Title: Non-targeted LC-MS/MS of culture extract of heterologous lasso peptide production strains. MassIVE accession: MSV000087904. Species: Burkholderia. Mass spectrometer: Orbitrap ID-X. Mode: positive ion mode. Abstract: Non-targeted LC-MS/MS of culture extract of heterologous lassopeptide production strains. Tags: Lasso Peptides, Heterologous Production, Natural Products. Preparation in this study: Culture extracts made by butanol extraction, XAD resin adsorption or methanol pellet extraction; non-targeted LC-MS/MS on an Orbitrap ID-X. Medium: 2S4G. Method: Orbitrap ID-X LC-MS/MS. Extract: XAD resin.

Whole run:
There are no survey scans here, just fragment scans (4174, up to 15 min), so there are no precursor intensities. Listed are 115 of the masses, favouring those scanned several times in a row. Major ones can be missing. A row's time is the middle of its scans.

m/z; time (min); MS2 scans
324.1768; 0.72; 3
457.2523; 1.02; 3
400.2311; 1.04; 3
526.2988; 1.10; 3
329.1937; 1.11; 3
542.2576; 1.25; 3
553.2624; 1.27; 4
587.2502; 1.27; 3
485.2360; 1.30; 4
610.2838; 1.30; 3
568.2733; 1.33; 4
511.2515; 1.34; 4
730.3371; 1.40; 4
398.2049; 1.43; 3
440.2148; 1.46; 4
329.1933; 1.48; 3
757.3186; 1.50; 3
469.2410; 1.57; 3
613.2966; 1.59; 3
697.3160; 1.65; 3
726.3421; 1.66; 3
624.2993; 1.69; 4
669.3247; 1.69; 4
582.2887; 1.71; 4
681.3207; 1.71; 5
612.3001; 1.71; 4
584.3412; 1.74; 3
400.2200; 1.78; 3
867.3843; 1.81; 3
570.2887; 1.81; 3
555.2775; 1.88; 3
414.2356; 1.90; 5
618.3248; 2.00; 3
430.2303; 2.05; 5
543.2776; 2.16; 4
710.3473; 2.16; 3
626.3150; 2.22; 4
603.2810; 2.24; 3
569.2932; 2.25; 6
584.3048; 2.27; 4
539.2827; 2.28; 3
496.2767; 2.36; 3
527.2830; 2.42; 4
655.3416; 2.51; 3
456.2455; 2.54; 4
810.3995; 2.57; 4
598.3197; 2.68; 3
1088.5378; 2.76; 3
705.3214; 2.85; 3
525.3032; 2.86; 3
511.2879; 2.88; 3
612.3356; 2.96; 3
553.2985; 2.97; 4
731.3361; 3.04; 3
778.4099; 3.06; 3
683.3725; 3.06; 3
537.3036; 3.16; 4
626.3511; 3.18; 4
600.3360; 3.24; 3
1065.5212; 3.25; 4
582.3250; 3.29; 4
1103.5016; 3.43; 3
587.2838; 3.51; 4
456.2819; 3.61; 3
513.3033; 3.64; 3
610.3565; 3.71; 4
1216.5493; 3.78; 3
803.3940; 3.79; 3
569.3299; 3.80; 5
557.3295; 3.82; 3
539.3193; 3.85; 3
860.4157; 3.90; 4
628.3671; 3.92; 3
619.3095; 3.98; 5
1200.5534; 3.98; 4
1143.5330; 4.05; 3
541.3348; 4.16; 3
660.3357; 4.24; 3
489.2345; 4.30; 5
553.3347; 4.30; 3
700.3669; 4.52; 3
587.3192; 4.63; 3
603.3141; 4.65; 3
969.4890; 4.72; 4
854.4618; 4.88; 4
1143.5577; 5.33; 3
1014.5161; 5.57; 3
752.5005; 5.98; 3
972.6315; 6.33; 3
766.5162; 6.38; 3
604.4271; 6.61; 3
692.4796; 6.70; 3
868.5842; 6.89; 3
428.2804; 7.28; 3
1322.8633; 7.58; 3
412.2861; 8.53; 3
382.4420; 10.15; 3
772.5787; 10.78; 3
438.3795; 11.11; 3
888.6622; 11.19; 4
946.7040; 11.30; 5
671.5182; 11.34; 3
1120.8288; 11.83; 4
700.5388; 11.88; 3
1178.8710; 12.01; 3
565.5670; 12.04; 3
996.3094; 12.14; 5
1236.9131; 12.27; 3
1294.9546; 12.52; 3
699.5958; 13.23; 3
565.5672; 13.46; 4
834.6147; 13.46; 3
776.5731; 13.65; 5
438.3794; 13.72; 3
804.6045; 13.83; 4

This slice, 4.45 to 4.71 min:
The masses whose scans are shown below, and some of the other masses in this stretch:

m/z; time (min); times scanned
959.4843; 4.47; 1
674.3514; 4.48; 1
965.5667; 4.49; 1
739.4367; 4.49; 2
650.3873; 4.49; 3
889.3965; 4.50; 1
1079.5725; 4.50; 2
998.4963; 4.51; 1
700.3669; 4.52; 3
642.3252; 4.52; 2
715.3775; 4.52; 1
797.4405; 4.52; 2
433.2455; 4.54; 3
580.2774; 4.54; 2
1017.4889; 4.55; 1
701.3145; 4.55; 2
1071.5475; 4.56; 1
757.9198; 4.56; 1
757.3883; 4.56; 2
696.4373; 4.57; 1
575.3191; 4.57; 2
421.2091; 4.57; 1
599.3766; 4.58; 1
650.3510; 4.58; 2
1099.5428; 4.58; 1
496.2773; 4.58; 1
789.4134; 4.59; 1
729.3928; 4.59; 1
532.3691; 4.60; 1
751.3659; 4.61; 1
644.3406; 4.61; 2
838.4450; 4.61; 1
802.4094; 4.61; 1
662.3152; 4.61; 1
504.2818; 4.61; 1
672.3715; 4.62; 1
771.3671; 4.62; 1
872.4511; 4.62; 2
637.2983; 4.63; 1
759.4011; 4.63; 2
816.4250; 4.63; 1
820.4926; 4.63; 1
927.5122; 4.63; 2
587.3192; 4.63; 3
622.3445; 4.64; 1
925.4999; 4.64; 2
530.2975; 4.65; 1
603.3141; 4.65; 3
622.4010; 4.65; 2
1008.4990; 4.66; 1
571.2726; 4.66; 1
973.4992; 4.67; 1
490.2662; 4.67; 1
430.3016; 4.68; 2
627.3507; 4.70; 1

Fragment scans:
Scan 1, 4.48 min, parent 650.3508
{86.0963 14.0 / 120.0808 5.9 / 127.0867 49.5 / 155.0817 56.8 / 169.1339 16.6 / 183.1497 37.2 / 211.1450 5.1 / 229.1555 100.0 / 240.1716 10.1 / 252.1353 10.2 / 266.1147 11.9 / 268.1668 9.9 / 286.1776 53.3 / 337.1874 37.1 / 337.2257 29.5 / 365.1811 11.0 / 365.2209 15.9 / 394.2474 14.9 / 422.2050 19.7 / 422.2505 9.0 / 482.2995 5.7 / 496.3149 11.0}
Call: Likely formula C30H47N7O9 ([M+H]+, ion C30H48N7O9+).
Assigned peaks: 86.0963 C5H12N+ | 120.0808 C8H10N+ | 169.1339 C9H17N2O+ | 183.1497 C10H19N2O+ | 211.1450 C11H19N2O2+ | 229.1555 C11H21N2O3+ | 240.1716 C12H22N3O2+ | 252.1353 C12H18N3O3+ | 337.1874 C16H25N4O4+

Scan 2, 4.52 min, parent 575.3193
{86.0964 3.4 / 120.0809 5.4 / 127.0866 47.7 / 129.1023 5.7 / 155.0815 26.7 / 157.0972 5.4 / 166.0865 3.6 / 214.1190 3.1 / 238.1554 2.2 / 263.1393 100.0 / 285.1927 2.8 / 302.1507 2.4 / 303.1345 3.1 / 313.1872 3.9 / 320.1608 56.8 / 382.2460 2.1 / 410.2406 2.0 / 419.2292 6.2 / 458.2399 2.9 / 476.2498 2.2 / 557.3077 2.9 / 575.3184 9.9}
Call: Likely formula C28H42N6O7 ([M+H]+, ion C28H43N6O7+). Likely class: Polypeptides.
Assigned peaks: 120.0809 C8H10N+ | 129.1023 C6H13N2O+ | 157.0972 C7H13N2O2+ | 263.1393 C14H19N2O3+ | 320.1608 C16H22N3O4+ | 419.2292 C21H31N4O5+ | 575.3184 precursor
Possible structures for C28H42N6O7 [M+H]+ (probability): CC(C)C(NC(=O)CN)C(=O)NC(C(=O)NCC(=O)N1CCCC1C(=O)NC(Cc1ccccc1)C(=O)O)C(C)C (in silico), p=0.13 | CC(C)C(N)C(=O)NCC(=O)NC(C(=O)NCC(=O)N1CCCC1C(=O)NC(Cc1ccccc1)C(=O)O)C(C)C (in silico), p=0.04 | not listed, p=0.83

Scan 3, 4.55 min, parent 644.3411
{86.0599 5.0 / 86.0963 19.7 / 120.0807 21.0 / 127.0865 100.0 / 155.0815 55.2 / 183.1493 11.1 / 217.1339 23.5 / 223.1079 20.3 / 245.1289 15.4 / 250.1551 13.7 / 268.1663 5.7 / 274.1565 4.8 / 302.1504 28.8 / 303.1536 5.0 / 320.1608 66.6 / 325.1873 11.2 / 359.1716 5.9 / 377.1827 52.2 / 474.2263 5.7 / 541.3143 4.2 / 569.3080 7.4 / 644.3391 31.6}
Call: Ion formula C31H46N7O8+; adduct and structure open. This ion alone may not settle the call.
Assigned peaks: 86.0599 C4H8NO+ | 86.0963 C5H12N+ | 120.0807 C8H10N+ | 183.1493 C10H19N2O+ | 217.1339 C13H17N2O+ | 223.1079 C11H15N2O3+ | 245.1289 C14H17N2O2+ | 250.1551 C13H20N3O2+ | 268.1663 C13H22N3O3+ | 302.1504 C16H20N3O3+ | 377.1827 C18H25N4O5+ | 541.3143 C28H41N6O5+ | 569.3080 C29H41N6O6+ (loss of C2H5NO2) | 644.3391 precursor

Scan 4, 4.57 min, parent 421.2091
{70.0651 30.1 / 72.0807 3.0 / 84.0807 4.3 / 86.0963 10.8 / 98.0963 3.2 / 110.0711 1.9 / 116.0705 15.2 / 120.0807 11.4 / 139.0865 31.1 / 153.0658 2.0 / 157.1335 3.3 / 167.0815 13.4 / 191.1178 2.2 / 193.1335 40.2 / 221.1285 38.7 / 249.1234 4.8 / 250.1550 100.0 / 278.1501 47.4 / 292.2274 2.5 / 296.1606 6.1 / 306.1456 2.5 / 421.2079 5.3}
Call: Low-mass fragments fit 167.0815 C8H11N2O2+, 139.0865 C7H11N2O+, 120.0807 C8H10N+, 116.0705 C5H10NO2+, 86.0963 C5H12N+, 70.0651 C4H8N+. Commonly read as 70.0651 (proline immonium), though other structures fit. Candidate ion formulas, none certain: C20H29N4O6+ 0.35.

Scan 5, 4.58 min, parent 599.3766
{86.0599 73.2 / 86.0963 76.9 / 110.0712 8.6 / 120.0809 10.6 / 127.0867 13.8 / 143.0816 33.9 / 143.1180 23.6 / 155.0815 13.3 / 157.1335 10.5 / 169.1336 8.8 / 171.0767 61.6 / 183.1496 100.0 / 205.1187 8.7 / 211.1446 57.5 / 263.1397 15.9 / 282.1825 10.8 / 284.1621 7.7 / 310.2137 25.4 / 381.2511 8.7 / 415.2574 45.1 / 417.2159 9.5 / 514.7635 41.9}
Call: Low-mass fragments fit 171.0767 C7H11N2O3+, 169.1336 C9H17N2O+, 157.1335 C8H17N2O+, 143.1180 C7H15N2O+, 143.0816 C6H11N2O2+, 120.0809 C8H10N+, 110.0712 C5H8N3+, 86.0963 C5H12N+, 86.0599 C4H8NO+. Commonly read as 86.0963 (leucine or isoleucine immonium), though other structures fit. Candidate ion formulas, none certain: C28H51N6O8+ 0.29.

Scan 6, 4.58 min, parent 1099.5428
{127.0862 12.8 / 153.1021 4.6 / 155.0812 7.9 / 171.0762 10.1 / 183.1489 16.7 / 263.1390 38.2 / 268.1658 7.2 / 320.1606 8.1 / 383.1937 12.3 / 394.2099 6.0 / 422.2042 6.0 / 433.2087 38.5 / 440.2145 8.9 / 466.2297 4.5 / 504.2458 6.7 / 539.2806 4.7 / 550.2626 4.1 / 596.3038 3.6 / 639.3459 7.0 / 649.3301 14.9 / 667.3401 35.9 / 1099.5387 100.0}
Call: Best ion formula, uncertain: C48H76N12NaO16+. This ion alone may not settle the call.
Assigned peaks: 153.1021 C8H13N2O+ | 171.0762 C7H11N2O3+ | 183.1489 C10H19N2O+ | 263.1390 C14H19N2O3+ | 268.1658 C13H22N3O3+ | 1099.5387 precursor

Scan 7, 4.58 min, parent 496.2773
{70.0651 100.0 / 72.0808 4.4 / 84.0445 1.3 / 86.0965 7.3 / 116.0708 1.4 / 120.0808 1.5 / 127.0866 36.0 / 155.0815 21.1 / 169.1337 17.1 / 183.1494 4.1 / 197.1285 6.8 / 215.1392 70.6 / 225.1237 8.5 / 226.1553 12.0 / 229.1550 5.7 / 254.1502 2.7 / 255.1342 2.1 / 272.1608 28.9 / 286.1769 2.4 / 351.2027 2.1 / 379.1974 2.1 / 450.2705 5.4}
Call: Likely formula C23H37N5O7 ([M+H]+, ion C23H38N5O7+). Likely class: Polypeptides.
Assigned peaks: 70.0651 C4H8N+ | 72.0808 C4H10N+ | 86.0965 C5H12N+ | 169.1337 C9H17N2O+ | 183.1494 C10H19N2O+ | 197.1285 C10H17N2O2+ | 215.1392 C10H19N2O3+ | 225.1237 C11H17N2O3+ | 226.1553 C11H20N3O2+ | 229.1550 C11H21N2O3+ | 272.1608 C12H22N3O4+ | 450.2705 C22H36N5O5+ (loss of CH2O2)

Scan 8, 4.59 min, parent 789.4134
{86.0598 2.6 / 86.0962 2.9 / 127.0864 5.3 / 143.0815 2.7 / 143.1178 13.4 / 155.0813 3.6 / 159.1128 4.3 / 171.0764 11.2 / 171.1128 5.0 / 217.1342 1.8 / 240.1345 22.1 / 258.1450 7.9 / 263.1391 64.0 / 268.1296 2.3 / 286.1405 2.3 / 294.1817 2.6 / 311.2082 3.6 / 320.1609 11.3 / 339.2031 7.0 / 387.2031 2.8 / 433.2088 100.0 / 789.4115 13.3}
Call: Likely formula C35H58N8O11 ([M+Na]+, ion C35H58N8NaO11+). This ion alone may not settle the call.
Assigned peaks: 143.1178 C7H15N2O+ | 159.1128 C7H15N2O2+ | 171.0764 C7H11N2O3+ | 171.1128 C8H15N2O2+ | 240.1345 C11H18N3O3+ | 263.1391 C14H19N2O3+ | 789.4115 precursor

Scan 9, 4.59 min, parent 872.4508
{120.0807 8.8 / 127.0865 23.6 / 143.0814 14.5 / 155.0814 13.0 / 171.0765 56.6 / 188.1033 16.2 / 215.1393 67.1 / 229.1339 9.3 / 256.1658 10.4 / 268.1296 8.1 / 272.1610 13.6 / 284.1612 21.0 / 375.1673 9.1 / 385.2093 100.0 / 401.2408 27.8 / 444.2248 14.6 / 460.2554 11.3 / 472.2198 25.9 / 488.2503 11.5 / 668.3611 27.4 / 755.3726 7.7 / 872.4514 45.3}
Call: Low-mass fragments fit 171.0765 C7H11N2O3+, 143.0814 C6H11N2O2+, 120.0807 C8H10N+.

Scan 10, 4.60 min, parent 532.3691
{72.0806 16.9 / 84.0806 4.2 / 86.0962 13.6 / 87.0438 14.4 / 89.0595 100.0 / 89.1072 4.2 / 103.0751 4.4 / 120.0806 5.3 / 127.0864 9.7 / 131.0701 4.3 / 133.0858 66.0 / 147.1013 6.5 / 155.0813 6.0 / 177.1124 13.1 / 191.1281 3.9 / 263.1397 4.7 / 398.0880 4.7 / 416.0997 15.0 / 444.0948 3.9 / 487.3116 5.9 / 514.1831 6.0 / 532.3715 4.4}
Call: Likely formula C24H50O11 ([M+NH4]+, ion C24H54NO11+). Likely class: Organooxygen compounds.
Assigned peaks: 87.0438 C4H7O2+ | 89.0595 C4H9O2+ | 103.0751 C5H11O2+ | 131.0701 C6H11O3+ | 133.0858 C6H13O3+ | 147.1013 C7H15O3+ | 177.1124 C8H17O4+ | 487.3116 C22H47O11+ (loss of C2H7N) | 532.3715 precursor
Possible structures for C24H50O11 [M+NH4]+ (probability): CC(CO)OCC(C)OCC(C)OCC(C)OCCOCCOCCOCCOCCOCCO (in silico), p=0.08 | CCCCOCCOCCOCCOCCOCCOCCOCCOCCOCCOCCO, p=0.08 | CCC(C)OCCOCCOCCOCCOCCOCCOCCOCCOCCOCCO, p=0.04 | not listed, p=0.80

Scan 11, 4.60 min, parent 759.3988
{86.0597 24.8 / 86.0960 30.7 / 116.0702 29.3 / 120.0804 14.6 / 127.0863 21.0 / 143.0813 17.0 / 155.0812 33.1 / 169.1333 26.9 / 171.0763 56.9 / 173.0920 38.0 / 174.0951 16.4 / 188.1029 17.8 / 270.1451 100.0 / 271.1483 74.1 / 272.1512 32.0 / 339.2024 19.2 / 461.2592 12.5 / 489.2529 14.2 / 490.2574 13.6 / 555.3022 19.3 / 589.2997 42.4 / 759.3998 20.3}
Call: Low-mass fragments fit 173.0920 C7H13N2O3+, 171.0763 C7H11N2O3+, 143.0813 C6H11N2O2+, 120.0804 C8H10N+, 116.0702 C5H10NO2+, 86.0960 C5H12N+, 86.0597 C4H8NO+. Commonly read as 86.0960 (leucine or isoleucine immonium), though other structures fit.

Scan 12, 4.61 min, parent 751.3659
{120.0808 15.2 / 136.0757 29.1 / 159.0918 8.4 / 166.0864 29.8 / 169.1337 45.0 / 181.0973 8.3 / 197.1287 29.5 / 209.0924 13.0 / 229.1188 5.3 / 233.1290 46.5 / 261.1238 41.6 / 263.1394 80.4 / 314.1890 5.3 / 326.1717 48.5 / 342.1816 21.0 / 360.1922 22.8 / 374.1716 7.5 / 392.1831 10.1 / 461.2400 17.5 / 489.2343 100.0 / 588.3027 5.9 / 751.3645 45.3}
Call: Tentatively CC(C)C(NC(=O)C1CCCN1C(=O)C(N)Cc1ccc(O)cc1)C(=O)NC(CCC(=O)O)C(=O)N1CCCC1C(=O)NC(Cc1ccccc1)C(=O)O or a related isomer (C38H50N6O10, [M+H]+). Likely class: Carboxylic acids and derivatives.
Assigned peaks: 120.0808 C8H10N+ | 136.0757 C8H10NO+ | 159.0918 C10H11N2+ | 166.0864 C9H12NO2+ | 169.1337 C9H17N2O+ | 181.0973 C9H13N2O2+ | 197.1287 C10H17N2O2+ | 209.0924 C10H13N2O3+ | 233.1290 C13H17N2O2+ | 261.1238 C14H17N2O3+ | 263.1394 C14H19N2O3+ | 326.1717 C15H24N3O5+ | 342.1816 C19H24N3O3+ | 360.1922 C19H26N3O4+ | 374.1716 C19H24N3O5+ | 489.2343 C24H33N4O7+ | 588.3027 C29H42N5O8+ | 751.3645 precursor

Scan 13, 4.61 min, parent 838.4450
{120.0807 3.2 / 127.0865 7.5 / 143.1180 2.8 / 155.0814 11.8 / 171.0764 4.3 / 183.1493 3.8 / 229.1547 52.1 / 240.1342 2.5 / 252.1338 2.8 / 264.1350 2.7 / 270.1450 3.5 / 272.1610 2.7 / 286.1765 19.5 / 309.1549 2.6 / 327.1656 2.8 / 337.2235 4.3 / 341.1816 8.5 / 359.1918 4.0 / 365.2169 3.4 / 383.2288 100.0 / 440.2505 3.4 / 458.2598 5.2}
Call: Likely formula C41H59N9O10 ([M+H]+, ion C41H60N9O10+). This scan alone may not settle the call.
Assigned peaks: 171.0764 C7H11N2O3+ | 229.1547 C11H21N2O3+
Possible structures for C41H59N9O10 [M+H]+ (probability): CCC(C)C(NC(=O)C1CCCN1C(=O)CNC(=O)C1CCCN1C(=O)C(Cc1ccccc1)NC(=O)C1CCCN1)C(=O)N1CCCC1C(=O)NC(CC(N)=O)C(=O)O, p=0.32 | CC(C)CC(NC(=O)C1CCCN1C(=O)CNC(=O)C1CCCN1C(=O)C(Cc1ccccc1)NC(=O)C1CCCN1)C(=O)N1CCCC1C(=O)NC(CC(N)=O)C(=O)O (in silico), p=0.03 | not listed, p=0.65

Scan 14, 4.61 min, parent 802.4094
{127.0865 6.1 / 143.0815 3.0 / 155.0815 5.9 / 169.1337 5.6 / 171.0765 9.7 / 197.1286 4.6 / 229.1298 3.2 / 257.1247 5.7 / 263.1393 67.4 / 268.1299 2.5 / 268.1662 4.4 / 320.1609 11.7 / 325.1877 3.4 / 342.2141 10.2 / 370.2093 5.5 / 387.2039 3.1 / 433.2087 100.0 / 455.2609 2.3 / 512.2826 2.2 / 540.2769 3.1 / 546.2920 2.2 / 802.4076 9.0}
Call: Best ion formula, uncertain: C37H56N9O11+.
Assigned peaks: 169.1337 C9H17N2O+ | 171.0765 C7H11N2O3+ | 197.1286 C10H17N2O2+ | 257.1247 C10H17N4O4+ | 263.1393 C14H19N2O3+ | 268.1662 C13H22N3O3+ | 802.4076 precursor

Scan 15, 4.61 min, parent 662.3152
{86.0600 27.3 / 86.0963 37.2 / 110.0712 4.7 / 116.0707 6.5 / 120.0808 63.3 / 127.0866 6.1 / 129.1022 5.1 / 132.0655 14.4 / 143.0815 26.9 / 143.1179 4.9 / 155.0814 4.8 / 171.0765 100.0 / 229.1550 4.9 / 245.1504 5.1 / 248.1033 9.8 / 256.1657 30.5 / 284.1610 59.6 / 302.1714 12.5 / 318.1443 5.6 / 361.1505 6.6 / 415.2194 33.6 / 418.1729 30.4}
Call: Likely formula C30H43N7O10 ([M+H]+, ion C30H44N7O10+). Likely class: Polypeptides. This scan alone may not settle the call.
Assigned peaks: 86.0600 C4H8NO+ | 86.0963 C5H12N+ | 110.0712 C5H8N3+ | 116.0707 C5H10NO2+ | 120.0808 C8H10N+ | 129.1022 C6H13N2O+ | 132.0655 C5H10NO3+ | 143.0815 C6H11N2O2+ | 143.1179 C7H15N2O+ | 171.0765 C7H11N2O3+ | 229.1550 C11H21N2O3+ | 248.1033 C12H14N3O3+ | 256.1657 C12H22N3O3+ | 318.1443 C16H20N3O4+ | 415.2194 C18H31N4O7+ | 418.1729 C19H24N5O6+

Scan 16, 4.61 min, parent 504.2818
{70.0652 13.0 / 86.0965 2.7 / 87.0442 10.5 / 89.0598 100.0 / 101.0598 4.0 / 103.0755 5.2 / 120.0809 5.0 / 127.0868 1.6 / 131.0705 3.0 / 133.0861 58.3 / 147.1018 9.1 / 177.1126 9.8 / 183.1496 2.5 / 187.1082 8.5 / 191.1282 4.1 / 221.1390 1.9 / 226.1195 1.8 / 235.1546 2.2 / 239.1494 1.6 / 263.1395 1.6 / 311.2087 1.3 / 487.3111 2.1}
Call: Best ion formula, uncertain: C25H38N5O6+. This scan alone may not settle the call.
Assigned peaks: 70.0652 C4H8N+ | 87.0442 C4H7O2+ | 101.0598 C5H9O2+ | 103.0755 C5H11O2+ | 120.0809 C8H10N+ | 147.1018 C7H15O3+ | 187.1082 C8H15N2O3+ | 191.1282 C9H19O4+

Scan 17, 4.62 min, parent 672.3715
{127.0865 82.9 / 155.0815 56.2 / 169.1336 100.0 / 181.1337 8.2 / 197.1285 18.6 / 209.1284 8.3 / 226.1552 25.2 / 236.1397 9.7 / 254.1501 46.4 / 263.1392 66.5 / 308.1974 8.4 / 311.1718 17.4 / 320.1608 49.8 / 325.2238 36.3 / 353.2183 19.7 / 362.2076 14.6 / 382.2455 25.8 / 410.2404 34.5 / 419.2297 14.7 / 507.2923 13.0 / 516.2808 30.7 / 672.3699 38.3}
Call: Low-mass fragments fit 169.1336 C9H17N2O+.

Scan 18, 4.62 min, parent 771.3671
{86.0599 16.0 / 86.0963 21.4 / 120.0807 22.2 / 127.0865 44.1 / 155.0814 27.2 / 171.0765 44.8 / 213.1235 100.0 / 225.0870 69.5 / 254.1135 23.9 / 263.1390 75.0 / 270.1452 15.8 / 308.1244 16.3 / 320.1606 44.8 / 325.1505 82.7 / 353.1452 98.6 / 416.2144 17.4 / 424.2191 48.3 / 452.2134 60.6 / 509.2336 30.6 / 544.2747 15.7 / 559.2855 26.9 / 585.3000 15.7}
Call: Low-mass fragments fit 171.0765 C7H11N2O3+, 120.0807 C8H10N+, 86.0963 C5H12N+, 86.0599 C4H8NO+. Commonly read as 120.0807 (phenylalanine immonium), 86.0963 (leucine or isoleucine immonium), though other structures fit.

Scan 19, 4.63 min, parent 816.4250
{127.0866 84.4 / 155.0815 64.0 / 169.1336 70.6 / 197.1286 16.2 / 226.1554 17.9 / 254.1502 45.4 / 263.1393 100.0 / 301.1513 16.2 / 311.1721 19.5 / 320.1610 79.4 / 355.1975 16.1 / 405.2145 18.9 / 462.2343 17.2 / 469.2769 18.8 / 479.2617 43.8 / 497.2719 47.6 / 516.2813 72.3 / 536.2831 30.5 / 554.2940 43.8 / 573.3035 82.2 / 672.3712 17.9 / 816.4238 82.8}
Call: Low-mass fragments fit 169.1336 C9H17N2O+.

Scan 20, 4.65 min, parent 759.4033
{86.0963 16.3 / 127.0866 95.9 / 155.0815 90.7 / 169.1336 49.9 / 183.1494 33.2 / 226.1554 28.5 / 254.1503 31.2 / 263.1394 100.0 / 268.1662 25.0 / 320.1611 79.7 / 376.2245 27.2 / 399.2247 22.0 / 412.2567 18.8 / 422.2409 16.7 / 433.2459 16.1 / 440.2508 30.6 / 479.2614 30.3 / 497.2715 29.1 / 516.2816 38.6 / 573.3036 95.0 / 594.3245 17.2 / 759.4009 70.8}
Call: Low-mass fragments fit 169.1336 C9H17N2O+, 86.0963 C5H12N+. Commonly read as 86.0963 (leucine or isoleucine immonium), though other structures fit.

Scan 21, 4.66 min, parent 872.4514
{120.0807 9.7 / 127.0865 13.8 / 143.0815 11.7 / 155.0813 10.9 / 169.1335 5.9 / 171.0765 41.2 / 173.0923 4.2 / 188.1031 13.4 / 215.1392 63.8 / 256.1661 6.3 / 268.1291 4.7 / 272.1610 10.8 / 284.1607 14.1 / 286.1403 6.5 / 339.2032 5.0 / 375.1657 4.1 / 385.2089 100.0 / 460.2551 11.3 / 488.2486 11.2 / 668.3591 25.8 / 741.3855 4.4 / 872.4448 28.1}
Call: Low-mass fragments fit 171.0765 C7H11N2O3+, 169.1335 C9H17N2O+, 143.0815 C6H11N2O2+, 120.0807 C8H10N+.

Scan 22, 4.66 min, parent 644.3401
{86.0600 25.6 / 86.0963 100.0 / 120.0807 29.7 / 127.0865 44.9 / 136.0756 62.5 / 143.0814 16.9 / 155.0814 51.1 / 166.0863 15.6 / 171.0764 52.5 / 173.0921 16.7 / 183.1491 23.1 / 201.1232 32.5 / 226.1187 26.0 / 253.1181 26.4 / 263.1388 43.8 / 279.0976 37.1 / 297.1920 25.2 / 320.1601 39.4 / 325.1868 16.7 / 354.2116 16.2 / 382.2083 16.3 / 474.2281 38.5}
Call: Best ion formula, uncertain: C31H46N7O8+. This ion alone may not settle the call.
Assigned peaks: 86.0600 C4H8NO+ | 86.0963 C5H12N+ | 120.0807 C8H10N+ | 136.0756 C8H10NO+ | 143.0814 C6H11N2O2+ | 166.0863 C9H12NO2+ | 171.0764 C7H11N2O3+ | 173.0921 C7H13N2O3+ | 183.1491 C10H19N2O+ | 201.1232 C9H17N2O3+ | 226.1187 C10H16N3O3+ | 253.1181 C12H17N2O4+ | 263.1388 C14H19N2O3+ | 279.0976 C13H15N2O5+ | 320.1601 C16H22N3O4+ | 354.2116 C15H32NO8+ | 382.2083 C17H28N5O5+

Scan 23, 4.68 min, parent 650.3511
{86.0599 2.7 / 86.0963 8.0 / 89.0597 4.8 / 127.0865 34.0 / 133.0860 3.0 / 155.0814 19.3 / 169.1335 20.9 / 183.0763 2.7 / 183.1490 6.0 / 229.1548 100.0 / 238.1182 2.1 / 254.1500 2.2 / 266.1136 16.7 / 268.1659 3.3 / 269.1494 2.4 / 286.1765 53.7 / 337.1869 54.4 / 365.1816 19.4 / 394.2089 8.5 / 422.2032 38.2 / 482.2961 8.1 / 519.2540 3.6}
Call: Likely formula C30H47N7O9 ([M+H]+, ion C30H48N7O9+).
Assigned peaks: 86.0963 C5H12N+ | 89.0597 C4H9O2+ | 169.1335 C9H17N2O+ | 183.1490 C10H19N2O+ | 229.1548 C11H21N2O3+ | 266.1136 C12H16N3O4+ | 422.2032 C19H28N5O6+ | 482.2961 C23H40N5O6+

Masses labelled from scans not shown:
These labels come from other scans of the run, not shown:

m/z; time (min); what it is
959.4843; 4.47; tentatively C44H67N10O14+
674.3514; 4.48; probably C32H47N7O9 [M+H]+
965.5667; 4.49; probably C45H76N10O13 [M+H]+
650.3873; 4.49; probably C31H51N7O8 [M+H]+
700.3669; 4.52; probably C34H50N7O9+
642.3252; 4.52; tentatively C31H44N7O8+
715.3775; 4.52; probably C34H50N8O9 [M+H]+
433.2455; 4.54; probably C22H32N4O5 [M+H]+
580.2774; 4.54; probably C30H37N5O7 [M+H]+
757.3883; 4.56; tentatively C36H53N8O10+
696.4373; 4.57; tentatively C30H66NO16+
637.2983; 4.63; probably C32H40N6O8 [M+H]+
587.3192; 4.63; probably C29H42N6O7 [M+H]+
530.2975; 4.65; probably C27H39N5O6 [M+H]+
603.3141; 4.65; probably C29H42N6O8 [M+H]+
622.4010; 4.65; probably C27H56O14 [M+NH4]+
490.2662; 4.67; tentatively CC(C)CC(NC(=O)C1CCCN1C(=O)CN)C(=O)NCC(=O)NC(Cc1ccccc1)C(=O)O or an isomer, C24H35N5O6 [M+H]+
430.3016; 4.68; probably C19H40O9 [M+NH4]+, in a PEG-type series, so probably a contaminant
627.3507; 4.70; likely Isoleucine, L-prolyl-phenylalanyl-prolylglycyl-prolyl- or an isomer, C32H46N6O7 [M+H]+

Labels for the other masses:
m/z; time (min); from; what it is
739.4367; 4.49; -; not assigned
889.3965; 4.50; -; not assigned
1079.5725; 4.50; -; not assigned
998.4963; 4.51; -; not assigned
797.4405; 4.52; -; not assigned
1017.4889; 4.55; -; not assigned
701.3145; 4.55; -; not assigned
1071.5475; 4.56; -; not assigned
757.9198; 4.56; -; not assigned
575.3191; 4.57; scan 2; probably C28H42N6O7 [M+H]+
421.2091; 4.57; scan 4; not assigned
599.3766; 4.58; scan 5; not assigned
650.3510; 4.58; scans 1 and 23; probably C30H47N7O9 [M+H]+
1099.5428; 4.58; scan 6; tentatively C48H76N12NaO16+
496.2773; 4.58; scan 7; probably C23H37N5O7 [M+H]+
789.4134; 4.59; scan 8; probably C35H58N8O11 [M+Na]+
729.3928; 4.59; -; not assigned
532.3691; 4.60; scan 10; probably C24H50O11 [M+NH4]+
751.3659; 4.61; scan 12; tentatively CC(C)C(NC(=O)C1CCCN1C(=O)C(N)Cc1ccc(O)cc1)C(=O)NC(CCC(=O)O)C(=O)N1CCCC1C(=O)NC(Cc1ccccc1)C(=O)O or an isomer, C38H50N6O10 [M+H]+
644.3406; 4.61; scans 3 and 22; probably C31H46N7O8+
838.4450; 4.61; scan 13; probably C41H59N9O10 [M+H]+
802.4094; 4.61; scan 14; tentatively C37H56N9O11+
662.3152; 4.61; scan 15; probably C30H43N7O10 [M+H]+
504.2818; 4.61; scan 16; tentatively C25H38N5O6+
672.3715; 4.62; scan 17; not assigned
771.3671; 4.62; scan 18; not assigned
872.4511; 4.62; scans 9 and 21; not assigned
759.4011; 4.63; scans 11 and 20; not assigned
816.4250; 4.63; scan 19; not assigned
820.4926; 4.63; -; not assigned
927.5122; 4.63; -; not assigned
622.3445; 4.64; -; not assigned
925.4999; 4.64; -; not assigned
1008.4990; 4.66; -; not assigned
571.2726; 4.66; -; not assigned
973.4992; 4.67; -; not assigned